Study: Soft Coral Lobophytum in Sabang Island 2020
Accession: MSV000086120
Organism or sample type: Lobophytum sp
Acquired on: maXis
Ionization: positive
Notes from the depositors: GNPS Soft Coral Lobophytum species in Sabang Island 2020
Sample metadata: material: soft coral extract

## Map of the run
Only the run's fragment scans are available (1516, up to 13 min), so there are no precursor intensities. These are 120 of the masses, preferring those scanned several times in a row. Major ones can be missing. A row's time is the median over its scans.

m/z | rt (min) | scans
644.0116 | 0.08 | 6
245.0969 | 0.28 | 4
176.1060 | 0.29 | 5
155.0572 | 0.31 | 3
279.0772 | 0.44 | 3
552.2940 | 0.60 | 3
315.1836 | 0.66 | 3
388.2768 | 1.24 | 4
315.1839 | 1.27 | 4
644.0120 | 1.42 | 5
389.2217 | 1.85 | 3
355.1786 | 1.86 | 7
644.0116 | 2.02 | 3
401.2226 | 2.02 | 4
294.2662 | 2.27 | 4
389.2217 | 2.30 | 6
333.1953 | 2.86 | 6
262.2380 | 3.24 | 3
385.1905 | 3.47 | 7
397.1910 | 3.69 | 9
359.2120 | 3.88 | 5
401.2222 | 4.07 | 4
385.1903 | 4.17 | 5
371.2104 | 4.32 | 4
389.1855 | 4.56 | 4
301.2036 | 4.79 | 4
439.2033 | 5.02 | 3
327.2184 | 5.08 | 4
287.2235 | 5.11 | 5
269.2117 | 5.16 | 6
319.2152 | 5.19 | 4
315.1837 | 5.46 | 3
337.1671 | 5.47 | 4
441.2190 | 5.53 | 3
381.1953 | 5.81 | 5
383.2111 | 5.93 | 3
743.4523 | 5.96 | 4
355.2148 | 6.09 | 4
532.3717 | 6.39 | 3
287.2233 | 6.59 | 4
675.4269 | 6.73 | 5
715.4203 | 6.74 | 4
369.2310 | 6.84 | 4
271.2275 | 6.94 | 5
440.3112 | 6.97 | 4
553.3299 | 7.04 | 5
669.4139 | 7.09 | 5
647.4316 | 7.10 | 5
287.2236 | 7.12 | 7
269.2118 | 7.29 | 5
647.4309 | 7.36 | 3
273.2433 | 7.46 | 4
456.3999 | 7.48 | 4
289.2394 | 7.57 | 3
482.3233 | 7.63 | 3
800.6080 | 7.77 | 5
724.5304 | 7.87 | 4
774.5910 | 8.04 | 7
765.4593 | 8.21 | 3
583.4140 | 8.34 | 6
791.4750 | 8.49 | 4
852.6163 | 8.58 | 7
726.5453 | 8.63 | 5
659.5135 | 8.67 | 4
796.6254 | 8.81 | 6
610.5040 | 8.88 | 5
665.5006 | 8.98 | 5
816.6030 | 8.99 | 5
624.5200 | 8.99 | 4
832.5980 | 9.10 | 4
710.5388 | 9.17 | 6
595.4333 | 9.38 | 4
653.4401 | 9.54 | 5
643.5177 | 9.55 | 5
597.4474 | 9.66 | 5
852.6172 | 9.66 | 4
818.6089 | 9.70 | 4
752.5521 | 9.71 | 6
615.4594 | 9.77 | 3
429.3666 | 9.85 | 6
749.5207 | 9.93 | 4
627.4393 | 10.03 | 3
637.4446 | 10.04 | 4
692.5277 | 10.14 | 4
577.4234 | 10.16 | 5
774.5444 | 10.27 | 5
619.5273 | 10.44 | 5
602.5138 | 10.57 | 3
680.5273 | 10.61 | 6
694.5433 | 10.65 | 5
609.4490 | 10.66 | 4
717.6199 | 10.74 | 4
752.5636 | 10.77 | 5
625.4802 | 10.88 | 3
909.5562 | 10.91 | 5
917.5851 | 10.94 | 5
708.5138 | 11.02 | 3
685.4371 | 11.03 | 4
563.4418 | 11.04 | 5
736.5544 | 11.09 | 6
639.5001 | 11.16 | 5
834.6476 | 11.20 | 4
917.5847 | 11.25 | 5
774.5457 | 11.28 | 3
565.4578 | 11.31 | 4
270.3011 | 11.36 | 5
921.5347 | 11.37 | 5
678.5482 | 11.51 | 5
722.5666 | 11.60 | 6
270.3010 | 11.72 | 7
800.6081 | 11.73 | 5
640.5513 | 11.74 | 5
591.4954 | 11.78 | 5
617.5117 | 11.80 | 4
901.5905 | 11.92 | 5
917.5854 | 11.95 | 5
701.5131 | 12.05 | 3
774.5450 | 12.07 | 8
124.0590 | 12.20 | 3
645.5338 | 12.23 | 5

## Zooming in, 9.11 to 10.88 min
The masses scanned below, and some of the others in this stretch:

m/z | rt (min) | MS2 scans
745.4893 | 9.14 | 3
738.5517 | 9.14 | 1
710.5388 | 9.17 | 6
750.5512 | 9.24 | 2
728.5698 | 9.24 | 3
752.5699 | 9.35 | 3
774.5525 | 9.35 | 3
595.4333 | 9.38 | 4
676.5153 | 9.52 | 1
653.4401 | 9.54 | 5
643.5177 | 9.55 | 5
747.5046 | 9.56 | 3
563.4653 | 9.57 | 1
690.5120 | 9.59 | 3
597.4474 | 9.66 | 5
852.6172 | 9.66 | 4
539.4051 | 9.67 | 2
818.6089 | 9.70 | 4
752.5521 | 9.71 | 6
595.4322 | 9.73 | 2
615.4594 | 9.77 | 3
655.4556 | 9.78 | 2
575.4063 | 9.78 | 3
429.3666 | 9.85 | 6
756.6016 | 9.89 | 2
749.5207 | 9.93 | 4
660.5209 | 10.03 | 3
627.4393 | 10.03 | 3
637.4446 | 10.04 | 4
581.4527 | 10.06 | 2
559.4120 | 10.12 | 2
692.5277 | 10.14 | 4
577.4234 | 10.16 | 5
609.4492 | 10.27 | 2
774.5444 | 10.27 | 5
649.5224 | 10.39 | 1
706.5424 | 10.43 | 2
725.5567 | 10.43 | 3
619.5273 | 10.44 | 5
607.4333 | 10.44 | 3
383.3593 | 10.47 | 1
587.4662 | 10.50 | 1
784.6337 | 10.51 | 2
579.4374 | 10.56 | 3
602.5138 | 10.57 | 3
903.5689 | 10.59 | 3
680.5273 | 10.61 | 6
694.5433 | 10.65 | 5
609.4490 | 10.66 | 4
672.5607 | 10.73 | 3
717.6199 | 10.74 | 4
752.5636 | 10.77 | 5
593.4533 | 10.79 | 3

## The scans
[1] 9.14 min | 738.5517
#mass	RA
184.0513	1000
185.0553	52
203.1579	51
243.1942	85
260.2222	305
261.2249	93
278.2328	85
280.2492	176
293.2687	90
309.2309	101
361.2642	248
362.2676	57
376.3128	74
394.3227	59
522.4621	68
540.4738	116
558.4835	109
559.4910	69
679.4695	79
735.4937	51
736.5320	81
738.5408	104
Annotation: A weak lead: HexCer 36:4;O3, C42H75NO9, [M+H]+. (p = 0.53).
Peak formulas, by exact mass:
- 184.0513 C12H8O2+•
- 260.2222 C14H30NO3+
- 278.2328 C14H32NO4+

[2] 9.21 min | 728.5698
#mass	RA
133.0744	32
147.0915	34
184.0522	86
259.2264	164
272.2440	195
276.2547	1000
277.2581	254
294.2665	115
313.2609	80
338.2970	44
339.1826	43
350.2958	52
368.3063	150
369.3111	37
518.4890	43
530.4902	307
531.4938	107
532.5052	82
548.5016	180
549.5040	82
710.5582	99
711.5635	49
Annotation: Ion formula probably C41H78NO9+. A better scan would help confirm this.

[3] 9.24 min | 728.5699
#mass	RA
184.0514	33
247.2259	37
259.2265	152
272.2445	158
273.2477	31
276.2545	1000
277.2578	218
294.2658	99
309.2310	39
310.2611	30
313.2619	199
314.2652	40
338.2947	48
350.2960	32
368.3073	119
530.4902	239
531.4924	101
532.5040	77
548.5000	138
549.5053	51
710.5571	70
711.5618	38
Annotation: Ion formula probably C41H78NO9+. A better scan would help confirm this.

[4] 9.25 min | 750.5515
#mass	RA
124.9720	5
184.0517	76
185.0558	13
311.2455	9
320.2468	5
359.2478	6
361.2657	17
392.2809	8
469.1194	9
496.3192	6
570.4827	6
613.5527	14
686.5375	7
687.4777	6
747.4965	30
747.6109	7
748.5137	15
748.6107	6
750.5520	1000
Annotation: Likely the lipid HexCer 35:2;O3 (C41H77NO9, [M+Na]+). This ion alone may not settle the call. (p = 0.73).
Peak formulas, by exact mass:
- 184.0517 C12H8O2+•
- 613.5527 C39H74NaO3+
- 750.5520 precursor

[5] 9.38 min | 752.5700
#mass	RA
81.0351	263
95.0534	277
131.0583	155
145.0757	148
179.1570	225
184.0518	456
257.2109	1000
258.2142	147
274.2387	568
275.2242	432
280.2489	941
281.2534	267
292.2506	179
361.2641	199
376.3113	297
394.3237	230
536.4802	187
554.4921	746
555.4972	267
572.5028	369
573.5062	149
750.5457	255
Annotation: By mass alone: 145.0757 C9H9N2+.

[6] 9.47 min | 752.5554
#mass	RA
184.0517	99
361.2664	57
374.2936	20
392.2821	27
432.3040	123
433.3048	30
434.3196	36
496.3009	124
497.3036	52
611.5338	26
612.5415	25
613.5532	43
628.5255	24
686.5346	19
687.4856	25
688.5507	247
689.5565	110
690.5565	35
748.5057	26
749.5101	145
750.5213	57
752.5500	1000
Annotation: Precursor loses C2H8NO4P to 611.5338.

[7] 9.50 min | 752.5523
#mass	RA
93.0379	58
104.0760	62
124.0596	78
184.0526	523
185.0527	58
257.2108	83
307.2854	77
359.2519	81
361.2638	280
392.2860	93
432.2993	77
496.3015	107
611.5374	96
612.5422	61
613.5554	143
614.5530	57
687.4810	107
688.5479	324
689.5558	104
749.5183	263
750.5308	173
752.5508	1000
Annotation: No annotation.

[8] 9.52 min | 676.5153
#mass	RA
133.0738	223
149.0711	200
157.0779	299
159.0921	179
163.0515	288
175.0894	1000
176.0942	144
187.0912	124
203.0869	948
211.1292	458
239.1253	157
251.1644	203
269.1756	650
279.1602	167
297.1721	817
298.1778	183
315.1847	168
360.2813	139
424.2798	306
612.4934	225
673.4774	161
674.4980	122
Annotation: By mass alone: 159.0921 C10H11N2+. Commonly read as 159.0921 (tryptophan immonium), though other structures fit.

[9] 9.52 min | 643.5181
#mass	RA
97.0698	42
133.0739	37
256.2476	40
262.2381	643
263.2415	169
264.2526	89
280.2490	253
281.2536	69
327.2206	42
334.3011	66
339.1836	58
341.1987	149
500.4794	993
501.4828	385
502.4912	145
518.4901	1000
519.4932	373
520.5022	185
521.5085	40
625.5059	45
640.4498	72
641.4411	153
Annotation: Ion formula probably C36H72N2O5P+. This ion alone may not settle the call.

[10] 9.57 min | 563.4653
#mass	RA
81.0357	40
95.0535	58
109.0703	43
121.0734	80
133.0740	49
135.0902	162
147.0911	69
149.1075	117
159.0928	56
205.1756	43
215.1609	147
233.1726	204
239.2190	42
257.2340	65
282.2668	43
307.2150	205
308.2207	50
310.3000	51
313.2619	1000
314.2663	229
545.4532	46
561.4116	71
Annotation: By mass alone: 149.1075 C9H13N2+. Ranked ion formulas (unconfirmed): C30H63N2O7+ 0.27.

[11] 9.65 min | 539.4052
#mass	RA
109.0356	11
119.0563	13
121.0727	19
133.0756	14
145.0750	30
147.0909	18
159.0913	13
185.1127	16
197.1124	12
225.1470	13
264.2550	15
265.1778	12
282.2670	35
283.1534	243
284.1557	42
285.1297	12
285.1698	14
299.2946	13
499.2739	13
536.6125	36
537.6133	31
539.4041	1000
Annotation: By mass alone: 159.0913 C10H11N2+, 133.0756 C8H9N2+.

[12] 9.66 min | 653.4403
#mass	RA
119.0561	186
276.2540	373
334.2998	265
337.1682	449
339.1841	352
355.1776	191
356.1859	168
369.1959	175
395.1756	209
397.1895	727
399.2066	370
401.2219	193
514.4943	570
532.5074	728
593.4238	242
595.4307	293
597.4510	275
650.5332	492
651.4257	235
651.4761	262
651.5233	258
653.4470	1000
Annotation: Unassigned.

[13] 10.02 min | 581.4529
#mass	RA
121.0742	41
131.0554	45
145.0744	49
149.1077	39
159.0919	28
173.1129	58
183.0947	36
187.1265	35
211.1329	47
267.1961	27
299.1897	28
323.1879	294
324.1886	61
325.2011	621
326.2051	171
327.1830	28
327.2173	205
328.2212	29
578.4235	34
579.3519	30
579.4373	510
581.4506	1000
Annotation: By mass alone: 149.1077 C9H13N2+. Ranked ion formulas (unconfirmed): C33H61N2O6+ 0.20.

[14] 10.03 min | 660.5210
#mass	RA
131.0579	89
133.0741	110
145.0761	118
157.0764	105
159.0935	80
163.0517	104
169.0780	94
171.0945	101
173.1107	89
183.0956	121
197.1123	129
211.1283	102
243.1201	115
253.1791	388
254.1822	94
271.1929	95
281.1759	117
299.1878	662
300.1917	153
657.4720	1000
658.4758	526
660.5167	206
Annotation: By mass alone: 157.0764 C10H9N2+, 145.0761 C9H9N2+.

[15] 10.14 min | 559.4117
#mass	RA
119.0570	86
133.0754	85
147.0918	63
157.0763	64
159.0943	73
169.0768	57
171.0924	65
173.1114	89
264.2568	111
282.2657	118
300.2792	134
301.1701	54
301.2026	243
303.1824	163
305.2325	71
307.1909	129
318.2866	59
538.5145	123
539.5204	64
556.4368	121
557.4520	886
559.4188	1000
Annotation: By mass alone: 157.0763 C10H9N2+, 147.0918 C9H11N2+.

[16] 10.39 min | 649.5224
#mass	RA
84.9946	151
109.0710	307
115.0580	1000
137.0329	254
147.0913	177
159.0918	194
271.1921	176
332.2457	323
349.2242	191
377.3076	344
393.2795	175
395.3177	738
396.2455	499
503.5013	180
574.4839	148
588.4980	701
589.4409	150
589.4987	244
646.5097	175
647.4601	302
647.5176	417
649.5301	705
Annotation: By mass alone: 159.0918 C10H11N2+, 147.0913 C9H11N2+. Commonly read as 159.0918 (tryptophan immonium), though other structures fit.

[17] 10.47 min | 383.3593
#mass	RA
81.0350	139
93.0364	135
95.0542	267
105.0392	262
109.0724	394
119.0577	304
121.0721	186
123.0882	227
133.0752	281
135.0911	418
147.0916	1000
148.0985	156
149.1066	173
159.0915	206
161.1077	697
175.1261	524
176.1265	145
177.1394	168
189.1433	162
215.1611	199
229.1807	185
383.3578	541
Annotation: By mass alone: 161.1077 C10H13N2+, 159.0915 C10H11N2+, 147.0916 C9H11N2+. Commonly read as 159.0915 (tryptophan immonium), though other structures fit.

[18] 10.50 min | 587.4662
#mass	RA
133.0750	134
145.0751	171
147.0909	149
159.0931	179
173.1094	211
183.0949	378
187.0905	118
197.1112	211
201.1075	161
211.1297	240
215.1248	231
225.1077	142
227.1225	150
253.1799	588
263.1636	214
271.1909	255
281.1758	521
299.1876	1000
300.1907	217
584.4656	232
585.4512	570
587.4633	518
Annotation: Not annotated.

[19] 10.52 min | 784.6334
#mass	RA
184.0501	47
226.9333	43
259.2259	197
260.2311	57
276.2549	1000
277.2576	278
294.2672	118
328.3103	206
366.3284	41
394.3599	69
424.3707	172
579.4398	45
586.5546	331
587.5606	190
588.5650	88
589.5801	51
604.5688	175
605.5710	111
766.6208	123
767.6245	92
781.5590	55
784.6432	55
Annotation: Precursor loses H2O to 766.6208, C6H12O6 to 604.5688.

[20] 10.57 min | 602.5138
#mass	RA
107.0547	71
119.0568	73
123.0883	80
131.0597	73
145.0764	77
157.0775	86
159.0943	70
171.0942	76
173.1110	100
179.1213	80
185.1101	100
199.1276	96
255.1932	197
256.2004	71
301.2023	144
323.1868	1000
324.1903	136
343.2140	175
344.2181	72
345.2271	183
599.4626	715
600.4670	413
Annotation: By mass alone: 145.0764 C9H9N2+.

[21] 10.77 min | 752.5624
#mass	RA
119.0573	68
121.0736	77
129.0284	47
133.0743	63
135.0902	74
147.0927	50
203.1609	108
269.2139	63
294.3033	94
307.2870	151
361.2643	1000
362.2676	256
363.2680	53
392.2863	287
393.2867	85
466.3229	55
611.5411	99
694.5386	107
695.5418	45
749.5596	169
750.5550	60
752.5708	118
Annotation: Ion formula probably C43H79NO7P+. A better scan would help confirm this.

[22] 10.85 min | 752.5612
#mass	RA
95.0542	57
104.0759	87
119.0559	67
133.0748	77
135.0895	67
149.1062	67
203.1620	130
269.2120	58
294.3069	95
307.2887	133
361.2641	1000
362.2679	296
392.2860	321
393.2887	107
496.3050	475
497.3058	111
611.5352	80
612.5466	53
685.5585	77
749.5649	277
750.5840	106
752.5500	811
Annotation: Ion formula probably C43H79NO7P+. A better scan would help confirm this.

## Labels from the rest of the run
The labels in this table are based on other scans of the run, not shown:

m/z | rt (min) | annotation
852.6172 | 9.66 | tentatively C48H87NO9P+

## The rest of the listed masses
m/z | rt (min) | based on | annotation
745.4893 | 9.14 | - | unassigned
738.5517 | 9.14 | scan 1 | tentatively HexCer 36:4;O3, C42H75NO9 [M+H]+
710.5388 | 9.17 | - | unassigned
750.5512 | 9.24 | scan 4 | likely HexCer 35:2;O3, C41H77NO9 [M+Na]+
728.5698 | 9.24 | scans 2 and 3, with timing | probably [M+H]+ of the molecule that gives 750.5512 (likely HexCer 35:2;O3)
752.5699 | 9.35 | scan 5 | unassigned
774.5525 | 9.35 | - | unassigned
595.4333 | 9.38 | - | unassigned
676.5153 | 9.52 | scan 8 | unassigned
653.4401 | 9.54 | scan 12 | unassigned
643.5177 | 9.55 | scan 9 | tentatively C36H72N2O5P+
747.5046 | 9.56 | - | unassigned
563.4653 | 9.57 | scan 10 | unassigned
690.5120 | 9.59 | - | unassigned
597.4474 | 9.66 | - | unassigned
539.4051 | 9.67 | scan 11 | unassigned
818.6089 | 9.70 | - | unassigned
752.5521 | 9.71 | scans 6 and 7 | unassigned
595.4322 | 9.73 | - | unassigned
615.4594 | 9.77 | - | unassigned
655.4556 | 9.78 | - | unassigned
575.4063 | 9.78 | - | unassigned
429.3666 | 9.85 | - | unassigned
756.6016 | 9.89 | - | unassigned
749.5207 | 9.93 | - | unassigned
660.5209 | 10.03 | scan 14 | unassigned
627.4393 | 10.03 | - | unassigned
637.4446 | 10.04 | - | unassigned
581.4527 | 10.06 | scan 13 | unassigned
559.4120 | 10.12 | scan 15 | unassigned
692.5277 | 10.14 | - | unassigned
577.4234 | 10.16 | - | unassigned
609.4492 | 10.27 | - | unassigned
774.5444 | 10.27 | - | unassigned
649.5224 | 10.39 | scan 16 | unassigned
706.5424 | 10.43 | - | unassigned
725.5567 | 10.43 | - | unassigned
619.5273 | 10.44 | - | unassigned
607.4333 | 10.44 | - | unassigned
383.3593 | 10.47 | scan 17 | unassigned
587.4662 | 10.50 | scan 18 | unassigned
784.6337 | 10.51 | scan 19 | unassigned
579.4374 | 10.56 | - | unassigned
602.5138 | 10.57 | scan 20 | unassigned
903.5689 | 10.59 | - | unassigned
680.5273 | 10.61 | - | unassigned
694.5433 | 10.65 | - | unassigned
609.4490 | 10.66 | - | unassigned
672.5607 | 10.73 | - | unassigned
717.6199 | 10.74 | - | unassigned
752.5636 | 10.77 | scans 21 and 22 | tentatively C43H79NO7P+
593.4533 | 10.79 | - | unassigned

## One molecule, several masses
- At 9.24 min, 2 masses probably come from one molecule, likely HexCer 35:2;O3 (C41H77NO9): 750.5512 [M+Na]+ and 728.5698 [M+H]+.